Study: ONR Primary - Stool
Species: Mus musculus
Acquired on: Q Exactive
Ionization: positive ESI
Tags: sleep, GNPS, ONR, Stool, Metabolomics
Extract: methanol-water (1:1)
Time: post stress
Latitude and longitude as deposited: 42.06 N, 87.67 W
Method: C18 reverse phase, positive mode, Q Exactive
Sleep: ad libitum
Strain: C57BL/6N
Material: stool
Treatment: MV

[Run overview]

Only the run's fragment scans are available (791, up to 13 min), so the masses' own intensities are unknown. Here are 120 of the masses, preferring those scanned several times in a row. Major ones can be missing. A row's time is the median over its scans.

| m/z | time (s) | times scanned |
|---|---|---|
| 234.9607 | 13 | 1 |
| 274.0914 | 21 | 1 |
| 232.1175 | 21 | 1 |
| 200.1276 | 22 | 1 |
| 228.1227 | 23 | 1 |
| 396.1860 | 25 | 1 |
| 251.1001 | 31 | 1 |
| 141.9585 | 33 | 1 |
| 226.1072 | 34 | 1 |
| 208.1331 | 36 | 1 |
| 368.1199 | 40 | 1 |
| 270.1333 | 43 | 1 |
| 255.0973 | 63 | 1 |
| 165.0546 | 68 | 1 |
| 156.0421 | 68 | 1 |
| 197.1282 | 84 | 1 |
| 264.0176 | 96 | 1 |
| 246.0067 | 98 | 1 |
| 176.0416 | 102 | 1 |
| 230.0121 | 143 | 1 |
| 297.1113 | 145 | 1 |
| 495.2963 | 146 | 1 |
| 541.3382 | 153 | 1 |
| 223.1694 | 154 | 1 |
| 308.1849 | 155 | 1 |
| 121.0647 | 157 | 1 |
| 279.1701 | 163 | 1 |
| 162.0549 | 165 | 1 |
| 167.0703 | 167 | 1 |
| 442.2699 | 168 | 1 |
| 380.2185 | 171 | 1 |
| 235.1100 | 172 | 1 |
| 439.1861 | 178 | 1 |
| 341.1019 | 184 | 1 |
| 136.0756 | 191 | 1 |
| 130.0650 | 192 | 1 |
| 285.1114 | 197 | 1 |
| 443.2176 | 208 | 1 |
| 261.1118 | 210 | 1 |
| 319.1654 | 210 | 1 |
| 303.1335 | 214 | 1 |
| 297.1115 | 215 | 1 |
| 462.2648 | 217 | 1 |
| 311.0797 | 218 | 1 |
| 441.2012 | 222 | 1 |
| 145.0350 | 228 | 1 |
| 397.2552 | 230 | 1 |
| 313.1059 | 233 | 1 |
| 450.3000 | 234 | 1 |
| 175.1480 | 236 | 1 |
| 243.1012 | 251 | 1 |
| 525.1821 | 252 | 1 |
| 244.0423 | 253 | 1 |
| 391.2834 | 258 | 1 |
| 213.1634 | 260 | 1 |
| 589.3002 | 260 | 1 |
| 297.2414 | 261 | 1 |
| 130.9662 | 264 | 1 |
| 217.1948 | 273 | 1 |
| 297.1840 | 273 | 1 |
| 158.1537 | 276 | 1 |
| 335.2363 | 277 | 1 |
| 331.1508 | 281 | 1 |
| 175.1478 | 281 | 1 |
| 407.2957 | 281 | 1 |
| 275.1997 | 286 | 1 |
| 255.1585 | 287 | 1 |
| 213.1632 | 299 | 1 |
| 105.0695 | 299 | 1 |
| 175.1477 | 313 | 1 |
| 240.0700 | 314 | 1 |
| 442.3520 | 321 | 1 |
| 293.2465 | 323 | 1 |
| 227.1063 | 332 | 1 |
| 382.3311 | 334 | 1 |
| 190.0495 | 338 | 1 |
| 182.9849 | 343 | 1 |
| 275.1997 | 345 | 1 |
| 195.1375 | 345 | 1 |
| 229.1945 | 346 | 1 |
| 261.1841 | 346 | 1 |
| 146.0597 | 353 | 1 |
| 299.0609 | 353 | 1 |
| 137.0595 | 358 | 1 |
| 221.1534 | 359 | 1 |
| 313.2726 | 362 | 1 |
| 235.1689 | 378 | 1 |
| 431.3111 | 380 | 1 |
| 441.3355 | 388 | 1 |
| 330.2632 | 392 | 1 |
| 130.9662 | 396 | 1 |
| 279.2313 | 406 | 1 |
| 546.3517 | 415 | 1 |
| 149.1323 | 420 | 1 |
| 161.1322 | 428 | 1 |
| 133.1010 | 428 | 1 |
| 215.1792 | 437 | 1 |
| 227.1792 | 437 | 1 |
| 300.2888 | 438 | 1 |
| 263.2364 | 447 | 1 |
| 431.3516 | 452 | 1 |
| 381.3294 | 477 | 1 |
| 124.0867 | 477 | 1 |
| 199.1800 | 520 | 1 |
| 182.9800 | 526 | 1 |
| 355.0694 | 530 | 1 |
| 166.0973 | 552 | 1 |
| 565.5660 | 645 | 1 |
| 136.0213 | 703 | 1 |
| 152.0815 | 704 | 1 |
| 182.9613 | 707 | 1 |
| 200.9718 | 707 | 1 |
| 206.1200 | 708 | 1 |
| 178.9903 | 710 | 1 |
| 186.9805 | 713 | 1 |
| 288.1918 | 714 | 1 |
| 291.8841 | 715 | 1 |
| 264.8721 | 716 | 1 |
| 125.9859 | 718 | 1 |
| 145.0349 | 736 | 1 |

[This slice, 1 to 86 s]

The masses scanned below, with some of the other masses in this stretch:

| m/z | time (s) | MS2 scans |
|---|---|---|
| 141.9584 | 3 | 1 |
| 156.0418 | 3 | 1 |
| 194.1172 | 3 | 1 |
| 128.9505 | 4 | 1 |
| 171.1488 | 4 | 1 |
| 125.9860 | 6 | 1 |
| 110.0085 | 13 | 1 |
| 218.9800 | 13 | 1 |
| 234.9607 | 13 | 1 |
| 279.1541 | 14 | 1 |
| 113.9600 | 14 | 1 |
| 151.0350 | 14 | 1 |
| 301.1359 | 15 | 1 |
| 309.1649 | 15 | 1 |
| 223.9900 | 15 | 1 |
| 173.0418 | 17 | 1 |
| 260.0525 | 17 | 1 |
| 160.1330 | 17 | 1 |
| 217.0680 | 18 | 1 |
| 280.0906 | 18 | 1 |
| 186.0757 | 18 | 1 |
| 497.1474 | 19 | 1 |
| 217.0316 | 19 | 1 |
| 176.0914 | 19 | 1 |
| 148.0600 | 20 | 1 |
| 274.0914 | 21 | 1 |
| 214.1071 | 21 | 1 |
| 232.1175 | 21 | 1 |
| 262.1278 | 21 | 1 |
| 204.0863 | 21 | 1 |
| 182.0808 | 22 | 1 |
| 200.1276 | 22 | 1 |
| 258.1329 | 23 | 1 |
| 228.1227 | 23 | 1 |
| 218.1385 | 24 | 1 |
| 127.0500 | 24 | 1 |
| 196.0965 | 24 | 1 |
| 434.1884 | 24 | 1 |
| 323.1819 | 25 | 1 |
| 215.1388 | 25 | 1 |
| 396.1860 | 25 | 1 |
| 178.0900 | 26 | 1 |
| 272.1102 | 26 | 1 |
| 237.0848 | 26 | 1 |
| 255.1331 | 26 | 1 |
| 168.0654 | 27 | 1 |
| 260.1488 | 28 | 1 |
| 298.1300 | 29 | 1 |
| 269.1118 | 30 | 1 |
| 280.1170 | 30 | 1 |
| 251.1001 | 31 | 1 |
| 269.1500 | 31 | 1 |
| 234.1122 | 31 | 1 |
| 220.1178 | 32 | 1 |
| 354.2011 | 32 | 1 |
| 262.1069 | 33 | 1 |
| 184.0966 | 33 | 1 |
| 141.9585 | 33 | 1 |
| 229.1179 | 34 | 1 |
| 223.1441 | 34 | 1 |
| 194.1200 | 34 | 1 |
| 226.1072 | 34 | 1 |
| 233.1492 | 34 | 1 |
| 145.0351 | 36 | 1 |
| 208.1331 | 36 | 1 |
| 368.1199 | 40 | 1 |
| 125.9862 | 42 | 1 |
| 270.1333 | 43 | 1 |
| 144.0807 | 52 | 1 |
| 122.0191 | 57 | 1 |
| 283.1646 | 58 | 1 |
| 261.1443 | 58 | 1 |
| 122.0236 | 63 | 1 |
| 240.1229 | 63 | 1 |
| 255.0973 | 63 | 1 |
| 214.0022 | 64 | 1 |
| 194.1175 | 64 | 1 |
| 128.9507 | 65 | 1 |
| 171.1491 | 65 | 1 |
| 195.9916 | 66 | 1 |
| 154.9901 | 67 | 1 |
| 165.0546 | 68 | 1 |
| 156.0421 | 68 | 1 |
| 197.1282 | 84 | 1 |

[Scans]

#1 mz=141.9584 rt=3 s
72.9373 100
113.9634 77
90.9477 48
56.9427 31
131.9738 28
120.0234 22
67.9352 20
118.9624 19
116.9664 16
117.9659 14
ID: Reads as inorganic or metal-containing ion.

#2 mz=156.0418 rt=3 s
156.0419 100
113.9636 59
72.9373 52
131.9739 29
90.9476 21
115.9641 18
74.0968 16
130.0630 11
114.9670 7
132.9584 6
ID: Reads as inorganic or metal-containing ion. A better scan would help confirm this.

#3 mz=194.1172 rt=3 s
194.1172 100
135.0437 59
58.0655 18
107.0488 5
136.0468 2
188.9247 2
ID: Tentatively (4-carboxyphenyl)methyl-trimethylazanium, C[N+](C)(C)Cc1ccc(C(=O)O)cc1 or a related isomer (C11H16NO2, [M]+).
Candidates for C11H16NO2 [M]+, with the chance of each: (4-carboxyphenyl)methyl-trimethylazanium, C[N+](C)(C)Cc1ccc(C(=O)O)cc1 (35%) | (3-carboxyphenyl)methyl-trimethylazanium, C[N+](C)(C)Cc1cccc(C(=O)O)c1 (6%) | something else (59%)
Fragment ions: 58.0655 C3H8N+ | 107.0488 C7H7O+ | 135.0437 C8H7O2+ | 194.1172 precursor

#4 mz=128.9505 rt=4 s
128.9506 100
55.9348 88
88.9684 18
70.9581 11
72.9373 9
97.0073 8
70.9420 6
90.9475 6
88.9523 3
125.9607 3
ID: Reads as inorganic or metal-containing ion.

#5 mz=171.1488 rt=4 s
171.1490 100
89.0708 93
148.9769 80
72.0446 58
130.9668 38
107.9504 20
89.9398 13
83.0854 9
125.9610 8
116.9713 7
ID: [M+H]+ of C9H18N2O; best candidate, uncertain: 3-Cyclohexyl-1,1-dimethylurea, CN(C)C(=O)NC1CCCCC1.

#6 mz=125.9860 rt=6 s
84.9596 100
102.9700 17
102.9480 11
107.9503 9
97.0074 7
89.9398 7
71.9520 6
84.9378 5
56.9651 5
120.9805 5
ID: Reads as inorganic or metal-containing ion.

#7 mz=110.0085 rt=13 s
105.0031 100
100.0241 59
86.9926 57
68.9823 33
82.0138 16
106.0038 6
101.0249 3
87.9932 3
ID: Likely magnesium adduct ion: MgC3H4NO2+.

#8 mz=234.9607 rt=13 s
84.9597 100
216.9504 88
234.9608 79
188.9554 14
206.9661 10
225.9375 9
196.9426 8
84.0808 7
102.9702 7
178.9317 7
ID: Reads as inorganic or metal-containing ion.

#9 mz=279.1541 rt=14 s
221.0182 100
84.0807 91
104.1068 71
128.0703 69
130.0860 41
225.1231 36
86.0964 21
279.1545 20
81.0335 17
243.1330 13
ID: Likely formula C11H22N2O6 ([M+H]+, ion C11H23N2O6+). Class: Carboxylic acids and derivatives.
Candidates for C11H22N2O6 [M+H]+, with the chance of each: NC(CCCCNCC(=O)C(O)C(O)CO)C(=O)O (40%) | NC(CCCCNCC1(O)OCC(O)C1O)C(=O)O (23%) | something else (37%)
Fragment ions: 81.0335 C5H5O+ | 84.0807 C5H10N+ | 86.0964 C5H12N+ | 104.1068 C5H14NO+ | 128.0703 C6H10NO2+ | 130.0860 C6H12NO2+ | 225.1231 C11H17N2O3+ | 243.1330 C11H19N2O4+ | 279.1545 precursor

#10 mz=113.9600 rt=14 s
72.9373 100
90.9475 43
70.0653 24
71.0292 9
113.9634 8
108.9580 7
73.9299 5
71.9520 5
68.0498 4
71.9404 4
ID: Reads as inorganic or metal-containing ion.

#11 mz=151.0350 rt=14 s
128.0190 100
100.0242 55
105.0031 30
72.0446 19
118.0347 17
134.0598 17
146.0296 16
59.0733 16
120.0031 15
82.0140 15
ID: Likely magnesium adduct ion: MgC5H7N2O2+. A better scan would help confirm this.

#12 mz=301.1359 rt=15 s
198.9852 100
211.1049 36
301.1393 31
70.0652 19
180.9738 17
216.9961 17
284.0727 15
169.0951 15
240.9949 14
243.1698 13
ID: Comes out with scan 9, and together they fit one molecule, C11H22N2O6, as [M+H]+ there and [M+Na]+ here. That would make the ion C11H22N2NaO6+.

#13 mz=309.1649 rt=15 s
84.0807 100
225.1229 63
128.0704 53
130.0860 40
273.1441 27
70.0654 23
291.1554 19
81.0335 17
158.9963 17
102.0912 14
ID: [M+H]+ of C12H24N2O7, probably fructosyl-lysine, NC(CCCCNCC(=O)C(O)C(O)C(O)CO)C(=O)O.
Candidates for C12H24N2O7 [M+H]+, with the chance of each: fructosyl-lysine, NC(CCCCNCC(=O)C(O)C(O)C(O)CO)C(=O)O (76%) | something else (24%)
Fragment ions: 70.0654 C4H8N+ | 81.0335 C5H5O+ | 84.0807 C5H10N+ | 102.0912 C5H12NO+ | 128.0704 C6H10NO2+ | 130.0860 C6H12NO2+ (piece *CCCCC(N)C(=O)O) | 225.1229 C11H17N2O3+ | 273.1441 C12H21N2O5+ | 291.1554 C12H23N2O6+

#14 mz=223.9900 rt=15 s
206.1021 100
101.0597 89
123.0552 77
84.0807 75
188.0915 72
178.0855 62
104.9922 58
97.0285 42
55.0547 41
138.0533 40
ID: Formula: undetermined. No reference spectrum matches.

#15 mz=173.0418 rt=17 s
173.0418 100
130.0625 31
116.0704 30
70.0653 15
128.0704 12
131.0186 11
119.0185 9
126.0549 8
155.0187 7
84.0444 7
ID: Formula: undetermined. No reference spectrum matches.

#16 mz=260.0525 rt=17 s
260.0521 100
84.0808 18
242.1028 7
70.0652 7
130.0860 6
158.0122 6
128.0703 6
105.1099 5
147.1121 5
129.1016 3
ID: Tentative composition C8H15KNO6+. This ion alone may not settle the call.
Fragment ions: 70.0652 C4H8N+ | 84.0808 C5H10N+ | 128.0703 C6H10NO2+ | 130.0860 C6H12NO2+ | 260.0521 precursor

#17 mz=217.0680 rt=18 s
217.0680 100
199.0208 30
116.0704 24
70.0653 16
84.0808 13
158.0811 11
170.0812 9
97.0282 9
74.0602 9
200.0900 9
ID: Low-mass fragments fit 74.0602 C3H8NO+, 70.0653 C4H8N+. Often a marker: 70.0653 (proline immonium); isomers are possible. Formula: undetermined. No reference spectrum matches.

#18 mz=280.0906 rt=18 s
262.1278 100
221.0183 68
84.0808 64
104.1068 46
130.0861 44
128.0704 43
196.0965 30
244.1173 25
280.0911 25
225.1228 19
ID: Tentative composition C8H20NNaO6P+.
Fragment ions: 84.0808 C5H10N+ | 104.1068 C5H14NO+ | 128.0704 C6H10NO2+ | 130.0861 C6H12NO2+ | 221.0183 C5H11NaO6P+ | 280.0911 precursor

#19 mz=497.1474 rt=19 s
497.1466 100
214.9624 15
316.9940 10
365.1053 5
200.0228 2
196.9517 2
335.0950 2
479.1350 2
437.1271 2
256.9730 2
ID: Precursor loses C2H4O2 to 437.1271, C5H8O4 to 365.1053, C6H10O5 to 335.0950. Formula: undetermined. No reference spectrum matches.

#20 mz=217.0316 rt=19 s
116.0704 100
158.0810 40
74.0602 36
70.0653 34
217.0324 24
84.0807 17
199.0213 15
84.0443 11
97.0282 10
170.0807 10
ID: Precursor loses H2O to 199.0213. Formula: undetermined. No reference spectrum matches.

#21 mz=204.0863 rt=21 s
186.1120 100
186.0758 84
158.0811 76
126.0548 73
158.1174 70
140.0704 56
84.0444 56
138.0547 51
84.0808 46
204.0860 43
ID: The ion is C8H14NO5+.
Fragment ions: 84.0444 C4H6NO+ | 84.0808 C5H10N+ | 126.0548 C6H8NO2+ | 138.0547 C7H8NO2+ | 140.0704 C7H10NO2+ | 158.0811 C7H12NO3+ | 186.0758 C8H12NO4+ | 204.0860 precursor

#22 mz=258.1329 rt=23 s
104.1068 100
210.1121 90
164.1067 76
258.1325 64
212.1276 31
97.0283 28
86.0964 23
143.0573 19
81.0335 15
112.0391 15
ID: Tentative composition C12H20NO5+. A better scan would help confirm this.
Fragment ions: 81.0335 C5H5O+ | 86.0964 C5H12N+ | 97.0283 C5H5O2+ | 104.1068 C5H14NO+ | 112.0391 C5H6NO2+ | 164.1067 C10H14NO+ | 210.1121 C11H16NO3+ | 212.1276 C11H18NO3+ | 258.1325 precursor

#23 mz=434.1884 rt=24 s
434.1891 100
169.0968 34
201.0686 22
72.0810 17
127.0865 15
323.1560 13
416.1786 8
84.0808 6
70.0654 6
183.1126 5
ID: Likely formula C17H31N5O4S2 ([M+H]+, ion C17H32N5O4S2+).
Fragment ions: 70.0654 C4H8N+ | 72.0810 C4H10N+ | 84.0808 C5H10N+ | 127.0865 C6H11N2O+ | 169.0968 C8H13N2O2+ | 183.1126 C9H15N2O2+ | 201.0686 C8H13N2O2S+ | 323.1560 C12H27N4O2S2+ | 416.1786 C17H30N5O3S2+ | 434.1891 precursor

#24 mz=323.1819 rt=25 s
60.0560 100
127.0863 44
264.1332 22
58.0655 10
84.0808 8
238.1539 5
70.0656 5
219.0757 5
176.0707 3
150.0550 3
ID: Tentative composition C14H23N6O3+.
Fragment ions: 58.0655 C3H8N+ | 70.0656 C4H8N+ | 84.0808 C5H10N+ | 127.0863 C6H11N2O+ | 219.0757 C11H11N2O3+ | 238.1539 C12H20N3O2+ | 264.1332 C13H18N3O3+

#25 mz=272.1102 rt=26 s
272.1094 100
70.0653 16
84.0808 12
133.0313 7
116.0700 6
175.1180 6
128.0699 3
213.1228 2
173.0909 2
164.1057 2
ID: Low-mass fragments fit 116.0700 C5H10NO2+, 84.0808 C5H10N+, 70.0653 C4H8N+. Often a marker: 84.0808 (lysine or pipecolate immonium), 70.0653 (proline immonium); isomers are possible. Formula: undetermined. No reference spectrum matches.

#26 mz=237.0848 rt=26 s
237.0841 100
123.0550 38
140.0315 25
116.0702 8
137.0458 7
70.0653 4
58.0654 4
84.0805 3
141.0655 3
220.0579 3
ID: Tentative composition C9H14N2NaO4+.
Fragment ions: 58.0654 C3H8N+ | 70.0653 C4H8N+ | 84.0805 C5H10N+ | 116.0702 C5H10NO2+ | 123.0550 C6H7N2O+ | 140.0315 C4H7NNaO3+ | 141.0655 C6H9N2O2+ | 220.0579 C9H11NNaO4+ | 237.0841 precursor

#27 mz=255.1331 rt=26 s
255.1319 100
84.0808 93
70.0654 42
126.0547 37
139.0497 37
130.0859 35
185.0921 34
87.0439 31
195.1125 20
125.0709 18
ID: Precursor loses C2H4O2 to 195.1125. Candidate ion formulas, none certain: C12H19N2O4+, score 0.90. Top candidate: [M+H]+ of C12H18N2O4. Assuming C12H19N2O4+: assigned product ions: 195.1125 C10H15N2O2+, 185.0921 C8H13N2O3+, 139.0497 C6H7N2O2+, 130.0859 C6H12NO2+, 126.0547 C6H8NO2+, 125.0709 C6H9N2O+, 87.0439 C4H7O2+, 84.0808 C5H10N+, 70.0654 C4H8N+. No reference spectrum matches.

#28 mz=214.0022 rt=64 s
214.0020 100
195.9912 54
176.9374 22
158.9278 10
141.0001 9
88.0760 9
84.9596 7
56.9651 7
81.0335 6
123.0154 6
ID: Precursor loses H2O to 195.9912, C5H7NO3 to 84.9596. Low-mass fragments fit 81.0335 C5H5O+. Formula: undetermined. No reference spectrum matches.

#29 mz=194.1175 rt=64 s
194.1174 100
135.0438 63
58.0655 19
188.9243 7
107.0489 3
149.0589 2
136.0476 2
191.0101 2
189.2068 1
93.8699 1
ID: Tentatively (4-carboxyphenyl)methyl-trimethylazanium, C[N+](C)(C)Cc1ccc(C(=O)O)cc1 or a related isomer (C11H16NO2, [M]+).
Candidates for C11H16NO2 [M]+, with the chance of each: (4-carboxyphenyl)methyl-trimethylazanium, C[N+](C)(C)Cc1ccc(C(=O)O)cc1 (49%) | (3-carboxyphenyl)methyl-trimethylazanium, C[N+](C)(C)Cc1cccc(C(=O)O)c1 (6%) | something else (45%)
Fragment ions: 58.0655 C3H8N+ | 107.0489 C7H7O+ | 135.0438 C8H7O2+ | 194.1174 precursor

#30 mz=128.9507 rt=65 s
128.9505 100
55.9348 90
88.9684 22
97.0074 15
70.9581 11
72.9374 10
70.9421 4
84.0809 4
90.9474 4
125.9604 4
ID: Reads as inorganic or metal-containing ion.

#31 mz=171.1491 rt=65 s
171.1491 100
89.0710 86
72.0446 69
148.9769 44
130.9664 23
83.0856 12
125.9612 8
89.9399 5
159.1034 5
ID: [M+H]+ of C9H18N2O; best candidate, uncertain: 3-Cyclohexyl-1,1-dimethylurea, CN(C)C(=O)NC1CCCCC1.
Candidates for C9H18N2O [M+H]+, with the chance of each: 3-Cyclohexyl-1,1-dimethylurea, CN(C)C(=O)NC1CCCCC1 (58%) | something else (42%)
Fragment ions: 72.0446 C3H6NO+ | 83.0856 C6H11+ | 89.0710 C3H9N2O+ | 171.1491 precursor

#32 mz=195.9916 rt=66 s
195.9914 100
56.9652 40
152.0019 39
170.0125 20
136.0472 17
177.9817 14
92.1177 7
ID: Likely calcium adduct ion: CaC3H9N2O3Cl+.

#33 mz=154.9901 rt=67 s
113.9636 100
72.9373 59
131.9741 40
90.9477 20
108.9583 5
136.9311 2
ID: Reads as inorganic or metal-containing ion.

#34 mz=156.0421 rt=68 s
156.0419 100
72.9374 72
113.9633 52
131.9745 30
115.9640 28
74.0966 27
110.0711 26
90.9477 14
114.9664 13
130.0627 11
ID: Formula: undetermined. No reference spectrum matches.

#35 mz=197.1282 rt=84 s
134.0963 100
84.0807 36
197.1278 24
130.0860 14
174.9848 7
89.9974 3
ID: [M+H]+ of C10H16N2O2, probably alpha-Amino-1H-pyrrole-1-hexanoic acid, NC(CCCCn1cccc1)C(=O)O. Class: Carboxylic acids and derivatives.
Candidates for C10H16N2O2 [M+H]+, with the chance of each: alpha-Amino-1H-pyrrole-1-hexanoic acid, NC(CCCCn1cccc1)C(=O)O (72%) | something else (28%)
Fragment ions: 84.0807 C5H10N+ | 130.0860 C6H12NO2+ (piece *CCCCC(N)C(=O)O) | 134.0963 C9H12N+ | 197.1278 precursor

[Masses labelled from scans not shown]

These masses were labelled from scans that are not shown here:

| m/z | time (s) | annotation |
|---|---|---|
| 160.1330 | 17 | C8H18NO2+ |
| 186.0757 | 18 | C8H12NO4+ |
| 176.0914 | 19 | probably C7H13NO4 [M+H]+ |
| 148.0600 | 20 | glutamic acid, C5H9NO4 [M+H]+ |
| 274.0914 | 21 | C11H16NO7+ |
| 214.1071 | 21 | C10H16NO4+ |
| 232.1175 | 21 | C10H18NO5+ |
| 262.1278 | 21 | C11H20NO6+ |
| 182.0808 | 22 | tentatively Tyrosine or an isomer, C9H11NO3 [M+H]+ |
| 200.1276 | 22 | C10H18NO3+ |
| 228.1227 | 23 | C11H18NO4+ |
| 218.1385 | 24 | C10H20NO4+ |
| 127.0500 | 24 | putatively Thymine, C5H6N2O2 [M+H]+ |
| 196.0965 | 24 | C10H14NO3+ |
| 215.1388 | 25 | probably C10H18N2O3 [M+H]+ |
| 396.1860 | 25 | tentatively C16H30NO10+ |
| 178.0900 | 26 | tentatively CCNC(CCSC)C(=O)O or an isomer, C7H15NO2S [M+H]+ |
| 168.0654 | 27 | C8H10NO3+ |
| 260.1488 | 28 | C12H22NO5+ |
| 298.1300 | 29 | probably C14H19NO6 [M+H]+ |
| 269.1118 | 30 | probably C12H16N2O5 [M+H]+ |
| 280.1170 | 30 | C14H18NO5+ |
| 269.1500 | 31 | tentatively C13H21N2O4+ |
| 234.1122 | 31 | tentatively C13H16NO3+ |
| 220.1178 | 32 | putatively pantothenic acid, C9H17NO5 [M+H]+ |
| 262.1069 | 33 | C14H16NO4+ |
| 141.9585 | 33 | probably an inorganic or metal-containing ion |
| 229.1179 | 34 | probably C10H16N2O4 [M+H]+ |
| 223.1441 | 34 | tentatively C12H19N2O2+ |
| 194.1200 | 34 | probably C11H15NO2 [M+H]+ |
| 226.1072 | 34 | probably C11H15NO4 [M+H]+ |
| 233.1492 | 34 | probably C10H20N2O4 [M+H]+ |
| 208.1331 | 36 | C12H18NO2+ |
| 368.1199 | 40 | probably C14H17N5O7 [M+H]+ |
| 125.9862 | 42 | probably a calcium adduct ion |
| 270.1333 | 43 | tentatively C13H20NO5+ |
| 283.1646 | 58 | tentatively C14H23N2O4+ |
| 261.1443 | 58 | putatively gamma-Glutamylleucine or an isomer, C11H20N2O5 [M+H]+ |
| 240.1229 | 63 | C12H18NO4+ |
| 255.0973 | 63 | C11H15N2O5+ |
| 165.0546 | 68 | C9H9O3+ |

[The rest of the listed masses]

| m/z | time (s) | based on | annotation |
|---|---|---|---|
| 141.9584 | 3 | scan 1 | probably an inorganic or metal-containing ion |
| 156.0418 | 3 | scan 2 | probably an inorganic or metal-containing ion |
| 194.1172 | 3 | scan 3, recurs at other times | tentatively (4-carboxyphenyl)methyl-trimethylazanium or an isomer, C11H16NO2 [M]+, usually a lab contaminant (perhaps background, or a peak's tail) |
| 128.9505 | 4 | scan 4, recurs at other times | probably an inorganic or metal-containing ion (perhaps background, or a peak's tail) |
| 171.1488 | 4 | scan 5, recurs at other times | tentatively 3-Cyclohexyl-1,1-dimethylurea, C9H18N2O [M+H]+ (perhaps background, or a peak's tail) |
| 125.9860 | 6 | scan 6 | probably an inorganic or metal-containing ion |
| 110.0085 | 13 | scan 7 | probably a magnesium adduct ion |
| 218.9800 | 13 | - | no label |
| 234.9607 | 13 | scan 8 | probably an inorganic or metal-containing ion |
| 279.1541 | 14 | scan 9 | probably C11H22N2O6 [M+H]+ |
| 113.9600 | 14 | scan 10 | probably an inorganic or metal-containing ion |
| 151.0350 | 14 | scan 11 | probably a magnesium adduct ion |
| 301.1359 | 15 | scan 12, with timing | probably [M+Na]+ of the molecule that gives 279.1541 (C11H22N2O6) |
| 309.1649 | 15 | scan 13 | likely fructosyl-lysine, C12H24N2O7 [M+H]+ |
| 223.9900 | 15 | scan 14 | no label |
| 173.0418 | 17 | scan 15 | no label |
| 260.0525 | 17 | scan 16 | tentatively C8H15KNO6+ |
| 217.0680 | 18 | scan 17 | no label |
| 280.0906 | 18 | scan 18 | tentatively C8H20NNaO6P+ |
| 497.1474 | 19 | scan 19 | no label |
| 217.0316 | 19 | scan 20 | no label |
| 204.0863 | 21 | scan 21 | C8H14NO5+ |
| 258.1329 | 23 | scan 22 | tentatively C12H20NO5+ |
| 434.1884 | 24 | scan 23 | probably C17H31N5O4S2 [M+H]+ |
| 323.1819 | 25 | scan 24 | tentatively C14H23N6O3+ |
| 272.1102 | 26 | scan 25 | no label |
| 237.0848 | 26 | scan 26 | tentatively C9H14N2NaO4+ |
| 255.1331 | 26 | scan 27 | no label |
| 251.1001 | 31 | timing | probably [M+Na]+ of the molecule that gives 229.1179 (C10H16N2O4) |
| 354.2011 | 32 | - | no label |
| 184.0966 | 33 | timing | probably [M+H-2H2O]+ of the molecule that gives 220.1178 (putatively pantothenic acid) |
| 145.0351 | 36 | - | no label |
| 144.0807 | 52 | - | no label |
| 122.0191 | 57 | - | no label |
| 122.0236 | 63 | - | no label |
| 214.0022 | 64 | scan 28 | no label |
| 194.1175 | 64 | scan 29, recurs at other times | tentatively (4-carboxyphenyl)methyl-trimethylazanium or an isomer, C11H16NO2 [M]+, usually a lab contaminant (perhaps background, or a peak's tail) |
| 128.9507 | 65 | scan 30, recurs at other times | probably an inorganic or metal-containing ion (perhaps background, or a peak's tail) |
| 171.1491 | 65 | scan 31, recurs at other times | tentatively 3-Cyclohexyl-1,1-dimethylurea, C9H18N2O [M+H]+ (perhaps background, or a peak's tail) |
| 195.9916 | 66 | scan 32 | probably a calcium adduct ion |
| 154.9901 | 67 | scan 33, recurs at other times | probably an inorganic or metal-containing ion (perhaps background, or a peak's tail) |
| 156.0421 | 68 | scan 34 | no label |
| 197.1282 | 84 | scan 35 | likely alpha-Amino-1H-pyrrole-1-hexanoic acid, C10H16N2O2 [M+H]+ |

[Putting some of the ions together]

- At 14 s, 2 masses probably come from one molecule, C11H22N2O6: 279.1541 [M+H]+ and 301.1359 [M+Na]+.
- At 32 s, 2 masses probably come from one molecule, putatively pantothenic acid (C9H17NO5): 220.1178 [M+H]+ and 184.0966 [M+H-2H2O]+.
- At 34 s, 2 masses probably come from one molecule, C10H16N2O4: 229.1179 [M+H]+ and 251.1001 [M+Na]+.